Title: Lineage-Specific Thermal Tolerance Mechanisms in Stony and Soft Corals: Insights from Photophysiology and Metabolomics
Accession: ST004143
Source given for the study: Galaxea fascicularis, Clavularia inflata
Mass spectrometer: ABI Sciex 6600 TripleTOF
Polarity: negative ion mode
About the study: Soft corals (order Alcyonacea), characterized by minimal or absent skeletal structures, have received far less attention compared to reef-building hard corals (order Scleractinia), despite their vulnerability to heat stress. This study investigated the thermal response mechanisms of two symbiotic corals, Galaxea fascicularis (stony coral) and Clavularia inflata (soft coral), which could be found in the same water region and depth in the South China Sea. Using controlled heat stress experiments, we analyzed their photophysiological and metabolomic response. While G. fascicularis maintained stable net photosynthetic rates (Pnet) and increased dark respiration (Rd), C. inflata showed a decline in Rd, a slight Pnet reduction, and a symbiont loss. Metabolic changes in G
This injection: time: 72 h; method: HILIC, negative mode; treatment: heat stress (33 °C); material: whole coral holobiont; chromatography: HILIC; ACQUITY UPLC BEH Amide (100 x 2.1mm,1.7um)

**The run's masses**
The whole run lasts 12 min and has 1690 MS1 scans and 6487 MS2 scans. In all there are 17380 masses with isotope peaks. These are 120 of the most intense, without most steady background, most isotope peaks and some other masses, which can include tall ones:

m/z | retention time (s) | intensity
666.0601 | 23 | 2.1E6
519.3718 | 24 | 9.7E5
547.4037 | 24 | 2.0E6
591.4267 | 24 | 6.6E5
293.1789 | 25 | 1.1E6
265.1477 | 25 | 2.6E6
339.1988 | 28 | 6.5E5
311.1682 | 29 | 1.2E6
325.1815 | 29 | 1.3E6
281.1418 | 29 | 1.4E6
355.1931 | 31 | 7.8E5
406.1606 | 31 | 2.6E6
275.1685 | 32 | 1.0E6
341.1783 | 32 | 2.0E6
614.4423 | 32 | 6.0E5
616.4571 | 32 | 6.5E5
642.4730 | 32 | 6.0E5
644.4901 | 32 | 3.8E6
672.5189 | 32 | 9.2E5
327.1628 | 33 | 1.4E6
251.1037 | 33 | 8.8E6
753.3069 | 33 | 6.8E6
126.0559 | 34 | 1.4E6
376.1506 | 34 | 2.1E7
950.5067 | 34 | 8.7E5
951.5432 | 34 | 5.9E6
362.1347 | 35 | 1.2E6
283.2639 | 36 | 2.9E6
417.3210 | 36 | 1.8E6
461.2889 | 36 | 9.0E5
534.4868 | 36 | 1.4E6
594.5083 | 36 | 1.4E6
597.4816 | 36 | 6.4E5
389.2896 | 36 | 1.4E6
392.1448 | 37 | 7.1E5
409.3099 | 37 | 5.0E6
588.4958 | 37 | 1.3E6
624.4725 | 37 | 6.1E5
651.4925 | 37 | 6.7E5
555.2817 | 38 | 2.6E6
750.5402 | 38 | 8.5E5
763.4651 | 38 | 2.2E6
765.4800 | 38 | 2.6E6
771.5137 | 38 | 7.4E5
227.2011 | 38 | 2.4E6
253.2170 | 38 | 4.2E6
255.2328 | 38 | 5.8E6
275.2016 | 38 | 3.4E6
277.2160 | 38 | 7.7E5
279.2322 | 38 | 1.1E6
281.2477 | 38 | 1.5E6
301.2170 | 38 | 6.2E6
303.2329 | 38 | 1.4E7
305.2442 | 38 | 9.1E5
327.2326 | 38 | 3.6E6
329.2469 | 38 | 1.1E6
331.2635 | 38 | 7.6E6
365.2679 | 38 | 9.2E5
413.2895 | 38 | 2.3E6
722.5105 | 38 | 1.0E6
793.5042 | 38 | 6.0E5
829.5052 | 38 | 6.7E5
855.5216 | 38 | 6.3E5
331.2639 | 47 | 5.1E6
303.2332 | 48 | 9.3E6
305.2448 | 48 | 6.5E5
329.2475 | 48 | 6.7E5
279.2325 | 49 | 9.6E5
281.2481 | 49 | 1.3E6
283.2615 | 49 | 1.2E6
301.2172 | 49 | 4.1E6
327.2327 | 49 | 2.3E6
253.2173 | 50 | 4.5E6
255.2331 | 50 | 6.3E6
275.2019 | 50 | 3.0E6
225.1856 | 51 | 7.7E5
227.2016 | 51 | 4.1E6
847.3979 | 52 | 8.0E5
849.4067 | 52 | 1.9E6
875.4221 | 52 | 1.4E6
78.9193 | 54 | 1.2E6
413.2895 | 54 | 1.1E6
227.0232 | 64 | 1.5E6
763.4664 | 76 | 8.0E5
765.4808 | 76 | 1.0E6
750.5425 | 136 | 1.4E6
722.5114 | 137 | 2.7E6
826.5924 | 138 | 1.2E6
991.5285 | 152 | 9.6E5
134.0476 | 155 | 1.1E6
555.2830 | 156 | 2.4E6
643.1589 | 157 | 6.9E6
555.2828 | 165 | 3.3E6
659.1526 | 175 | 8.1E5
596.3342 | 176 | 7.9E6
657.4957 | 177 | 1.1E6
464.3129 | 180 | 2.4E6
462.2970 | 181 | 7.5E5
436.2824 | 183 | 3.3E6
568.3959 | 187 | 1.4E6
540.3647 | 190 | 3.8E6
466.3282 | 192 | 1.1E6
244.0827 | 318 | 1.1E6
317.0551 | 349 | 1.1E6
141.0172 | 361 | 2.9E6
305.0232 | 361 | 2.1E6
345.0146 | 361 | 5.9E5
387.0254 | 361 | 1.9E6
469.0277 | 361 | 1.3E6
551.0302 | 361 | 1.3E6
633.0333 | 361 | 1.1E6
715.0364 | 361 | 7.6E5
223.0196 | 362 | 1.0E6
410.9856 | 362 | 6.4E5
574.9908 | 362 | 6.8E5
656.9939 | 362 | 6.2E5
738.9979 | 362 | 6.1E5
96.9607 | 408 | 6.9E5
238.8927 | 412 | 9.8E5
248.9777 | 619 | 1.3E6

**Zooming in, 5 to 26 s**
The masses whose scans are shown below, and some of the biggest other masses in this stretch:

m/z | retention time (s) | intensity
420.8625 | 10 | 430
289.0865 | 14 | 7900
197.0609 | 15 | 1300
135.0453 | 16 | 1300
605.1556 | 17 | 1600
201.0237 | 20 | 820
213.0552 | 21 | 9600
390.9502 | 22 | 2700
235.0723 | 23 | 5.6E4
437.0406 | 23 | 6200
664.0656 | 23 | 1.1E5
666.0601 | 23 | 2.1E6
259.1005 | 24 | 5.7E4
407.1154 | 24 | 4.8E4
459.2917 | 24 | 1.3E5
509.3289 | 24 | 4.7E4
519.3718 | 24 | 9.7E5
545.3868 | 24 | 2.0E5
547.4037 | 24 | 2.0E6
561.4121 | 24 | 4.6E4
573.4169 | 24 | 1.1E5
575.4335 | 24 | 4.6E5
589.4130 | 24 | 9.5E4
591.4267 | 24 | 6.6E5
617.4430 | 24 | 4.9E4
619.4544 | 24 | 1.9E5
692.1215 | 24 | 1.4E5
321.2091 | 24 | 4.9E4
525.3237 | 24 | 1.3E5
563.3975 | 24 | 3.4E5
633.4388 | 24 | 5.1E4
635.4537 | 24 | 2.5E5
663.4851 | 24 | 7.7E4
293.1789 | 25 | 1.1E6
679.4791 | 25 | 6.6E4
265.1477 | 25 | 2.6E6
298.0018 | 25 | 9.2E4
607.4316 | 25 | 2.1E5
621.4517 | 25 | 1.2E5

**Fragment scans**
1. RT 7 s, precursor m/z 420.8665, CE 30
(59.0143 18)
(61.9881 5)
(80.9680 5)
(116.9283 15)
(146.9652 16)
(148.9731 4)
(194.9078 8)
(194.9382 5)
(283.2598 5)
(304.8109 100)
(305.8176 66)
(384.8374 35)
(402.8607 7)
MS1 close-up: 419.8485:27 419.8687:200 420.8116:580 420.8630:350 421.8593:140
Likely inorganic or metal-containing ion. The spectrum may be mixed.

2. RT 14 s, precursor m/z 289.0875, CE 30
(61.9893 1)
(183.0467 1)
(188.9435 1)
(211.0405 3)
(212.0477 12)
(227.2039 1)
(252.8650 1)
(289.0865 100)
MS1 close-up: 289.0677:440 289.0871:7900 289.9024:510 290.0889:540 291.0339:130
Ion C19H13O3-, likely [M-H]- of C19H14O3; structure open. Class: Benzene and substituted derivatives.
Ranked candidates for C19H14O3 [M-H]-: (4-hydroxyphenyl)-(4-phenoxyphenyl)methanone, O=C(c1ccc(O)cc1)c1ccc(Oc2ccccc2)cc1, p=8% | Aurin, O=C1C=CC(=C(c2ccc(O)cc2)c2ccc(O)cc2)C=C1, p=6% | not listed, p=86%
Peak formulas, by exact mass: m/z 289.0865 precursor | m/z 211.0405 C13H7O3- loss of C6H6 | m/z 183.0467 C12H7O2-

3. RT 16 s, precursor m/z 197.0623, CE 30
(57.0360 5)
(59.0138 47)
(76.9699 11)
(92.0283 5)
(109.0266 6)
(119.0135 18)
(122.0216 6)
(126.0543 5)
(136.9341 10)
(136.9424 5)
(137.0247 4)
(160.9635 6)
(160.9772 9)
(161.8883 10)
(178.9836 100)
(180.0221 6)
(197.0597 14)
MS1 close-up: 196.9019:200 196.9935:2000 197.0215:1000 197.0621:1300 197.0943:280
Tentative composition C13H9O2-. This scan alone may not settle the call. Much of the strong signal is not assigned to this ion. The spectrum may be mixed.

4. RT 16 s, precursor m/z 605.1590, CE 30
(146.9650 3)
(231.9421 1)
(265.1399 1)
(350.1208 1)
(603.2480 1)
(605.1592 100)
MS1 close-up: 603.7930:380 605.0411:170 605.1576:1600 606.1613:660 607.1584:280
Ranked ion formulas (unconfirmed): C19H35N4O14P2- 0.18.

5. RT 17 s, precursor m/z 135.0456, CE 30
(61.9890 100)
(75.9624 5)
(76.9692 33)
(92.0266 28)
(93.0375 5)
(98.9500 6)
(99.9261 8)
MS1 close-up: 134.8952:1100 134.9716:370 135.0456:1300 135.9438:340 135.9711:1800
Tentative composition C8H7O2-. Much of the strong signal is not assigned to this ion. The spectrum may be mixed.

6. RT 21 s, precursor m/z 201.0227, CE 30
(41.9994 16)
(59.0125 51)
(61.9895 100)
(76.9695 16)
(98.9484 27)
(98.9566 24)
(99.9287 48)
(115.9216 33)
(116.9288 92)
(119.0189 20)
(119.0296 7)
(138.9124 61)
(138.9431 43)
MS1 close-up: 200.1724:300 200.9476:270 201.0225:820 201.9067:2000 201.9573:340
Likely inorganic or metal-containing ion. The spectrum may be mixed.

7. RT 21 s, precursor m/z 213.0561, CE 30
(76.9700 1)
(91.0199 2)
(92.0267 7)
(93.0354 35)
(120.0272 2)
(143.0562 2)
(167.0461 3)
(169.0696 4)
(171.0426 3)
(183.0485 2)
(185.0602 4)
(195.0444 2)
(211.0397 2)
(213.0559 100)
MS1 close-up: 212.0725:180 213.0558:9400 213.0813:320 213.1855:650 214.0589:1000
[M-H]- of C13H10O3; a weak lead is 4,4'-Dihydroxybenzophenone, O=C(c1ccc(O)cc1)c1ccc(O)cc1 or something close to it. Class: Benzene and substituted derivatives.
Ranked candidates for C13H10O3 [M-H]-: 4,4'-Dihydroxybenzophenone, O=C(c1ccc(O)cc1)c1ccc(O)cc1, p=37% | (3-hydroxyphenyl)-(4-hydroxyphenyl)methanone, O=C(c1ccc(O)cc1)c1cccc(O)c1, p=25% | not listed, p=38%
Peak formulas, by exact mass: m/z 213.0559 precursor | m/z 195.0444 C13H7O2- loss of H2O | m/z 185.0602 C12H9O2- loss of CO | m/z 93.0354 C6H5O-

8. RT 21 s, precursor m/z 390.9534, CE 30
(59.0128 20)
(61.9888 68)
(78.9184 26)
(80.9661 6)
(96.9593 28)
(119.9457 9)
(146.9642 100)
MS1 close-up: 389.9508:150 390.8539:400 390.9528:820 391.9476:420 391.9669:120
Ranked ion formulas (unconfirmed): C11H7N2O10S2- 0.11. By mass alone: 59.0128 C2H3O2-.

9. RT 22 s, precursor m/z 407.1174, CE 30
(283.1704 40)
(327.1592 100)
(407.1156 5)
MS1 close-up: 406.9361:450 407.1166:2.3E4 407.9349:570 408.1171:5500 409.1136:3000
Ion C20H23O7S-, likely [M-H]- of C20H24O7S; structure open.
Peak formulas, by exact mass: m/z 407.1156 precursor | m/z 327.1592 C20H23O4- loss of SO3 | m/z 283.1704 C19H23O2-

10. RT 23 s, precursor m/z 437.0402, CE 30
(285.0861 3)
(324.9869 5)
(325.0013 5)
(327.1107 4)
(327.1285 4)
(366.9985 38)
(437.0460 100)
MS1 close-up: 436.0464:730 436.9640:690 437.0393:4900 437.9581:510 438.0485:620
Ranked ion formulas (unconfirmed): C13H19N4O7P2S- 0.09.

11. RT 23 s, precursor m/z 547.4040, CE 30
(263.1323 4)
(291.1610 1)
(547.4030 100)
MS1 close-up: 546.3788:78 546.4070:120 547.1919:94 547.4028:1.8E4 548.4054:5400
Tentative composition C33H55O6-. This scan alone may not settle the call.

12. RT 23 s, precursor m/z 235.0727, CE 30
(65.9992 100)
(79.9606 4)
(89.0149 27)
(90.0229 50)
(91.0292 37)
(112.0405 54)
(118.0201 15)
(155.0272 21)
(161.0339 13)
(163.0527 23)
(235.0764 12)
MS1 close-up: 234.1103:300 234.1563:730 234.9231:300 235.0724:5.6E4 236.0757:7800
Tentative composition C11H11N2O4-. Class: Carboxylic acids and derivatives.
Peak formulas, by exact mass: m/z 163.0527 C8H7N2O2- loss of C3H4O2 | m/z 161.0339 C8H5N2O2- loss of C3H6O2 | m/z 112.0405 C5H6NO2- | m/z 91.0292 C5H3N2- | m/z 65.9992 C3NO-

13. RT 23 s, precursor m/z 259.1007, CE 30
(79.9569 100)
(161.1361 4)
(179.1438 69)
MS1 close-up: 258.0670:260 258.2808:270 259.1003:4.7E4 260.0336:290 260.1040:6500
Ion C10H20NaO4S-, likely [M+Na-2H]- of C10H22O4S; structure open. Class: Organic sulfuric acids and derivatives. Another ion of the same compound would help confirm this.

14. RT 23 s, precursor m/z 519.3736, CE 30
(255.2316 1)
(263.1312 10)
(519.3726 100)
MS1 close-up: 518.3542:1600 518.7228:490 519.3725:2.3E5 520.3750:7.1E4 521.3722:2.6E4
The ion is C31H51O6-. This scan alone may not settle the call.
Peak formulas, by exact mass: m/z 519.3726 precursor | m/z 263.1312 C15H19O4- | m/z 255.2316 C16H31O2-

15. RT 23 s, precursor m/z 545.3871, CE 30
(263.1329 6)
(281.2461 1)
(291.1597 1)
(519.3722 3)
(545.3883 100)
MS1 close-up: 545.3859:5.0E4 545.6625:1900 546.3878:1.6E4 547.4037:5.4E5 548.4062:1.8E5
Tentative composition C33H53O6-. This scan alone may not settle the call.

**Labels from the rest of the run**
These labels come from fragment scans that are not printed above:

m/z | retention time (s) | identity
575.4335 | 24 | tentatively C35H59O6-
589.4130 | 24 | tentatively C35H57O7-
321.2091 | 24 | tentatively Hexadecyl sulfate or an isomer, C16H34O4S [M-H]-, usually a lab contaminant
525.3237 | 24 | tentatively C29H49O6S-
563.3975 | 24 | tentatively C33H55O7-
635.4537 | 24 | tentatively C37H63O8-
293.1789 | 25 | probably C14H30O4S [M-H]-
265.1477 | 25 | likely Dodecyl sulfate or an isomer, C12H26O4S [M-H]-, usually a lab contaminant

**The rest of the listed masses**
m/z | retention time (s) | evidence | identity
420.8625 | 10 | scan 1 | probably an inorganic or metal-containing ion
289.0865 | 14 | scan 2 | probably C19H14O3 [M-H]-
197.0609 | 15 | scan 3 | tentatively C13H9O2- (the spectrum may be mixed)
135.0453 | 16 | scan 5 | tentatively C8H7O2- (the spectrum may be mixed)
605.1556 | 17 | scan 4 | unassigned
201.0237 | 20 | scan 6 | probably an inorganic or metal-containing ion
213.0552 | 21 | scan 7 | tentatively 4,4'-Dihydroxybenzophenone or an isomer, C13H10O3 [M-H]-, usually a lab contaminant
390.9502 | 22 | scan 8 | unassigned
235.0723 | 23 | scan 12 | tentatively C11H11N2O4-
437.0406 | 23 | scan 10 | unassigned
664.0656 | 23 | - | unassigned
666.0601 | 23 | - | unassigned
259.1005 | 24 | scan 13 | probably C10H22O4S [M+Na-2H]-
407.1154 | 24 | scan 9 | probably C20H24O7S [M-H]-
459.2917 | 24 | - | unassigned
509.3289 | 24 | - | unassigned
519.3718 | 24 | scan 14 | probably C31H51O6-
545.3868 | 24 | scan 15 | tentatively C33H53O6-
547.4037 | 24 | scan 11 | tentatively C33H55O6-
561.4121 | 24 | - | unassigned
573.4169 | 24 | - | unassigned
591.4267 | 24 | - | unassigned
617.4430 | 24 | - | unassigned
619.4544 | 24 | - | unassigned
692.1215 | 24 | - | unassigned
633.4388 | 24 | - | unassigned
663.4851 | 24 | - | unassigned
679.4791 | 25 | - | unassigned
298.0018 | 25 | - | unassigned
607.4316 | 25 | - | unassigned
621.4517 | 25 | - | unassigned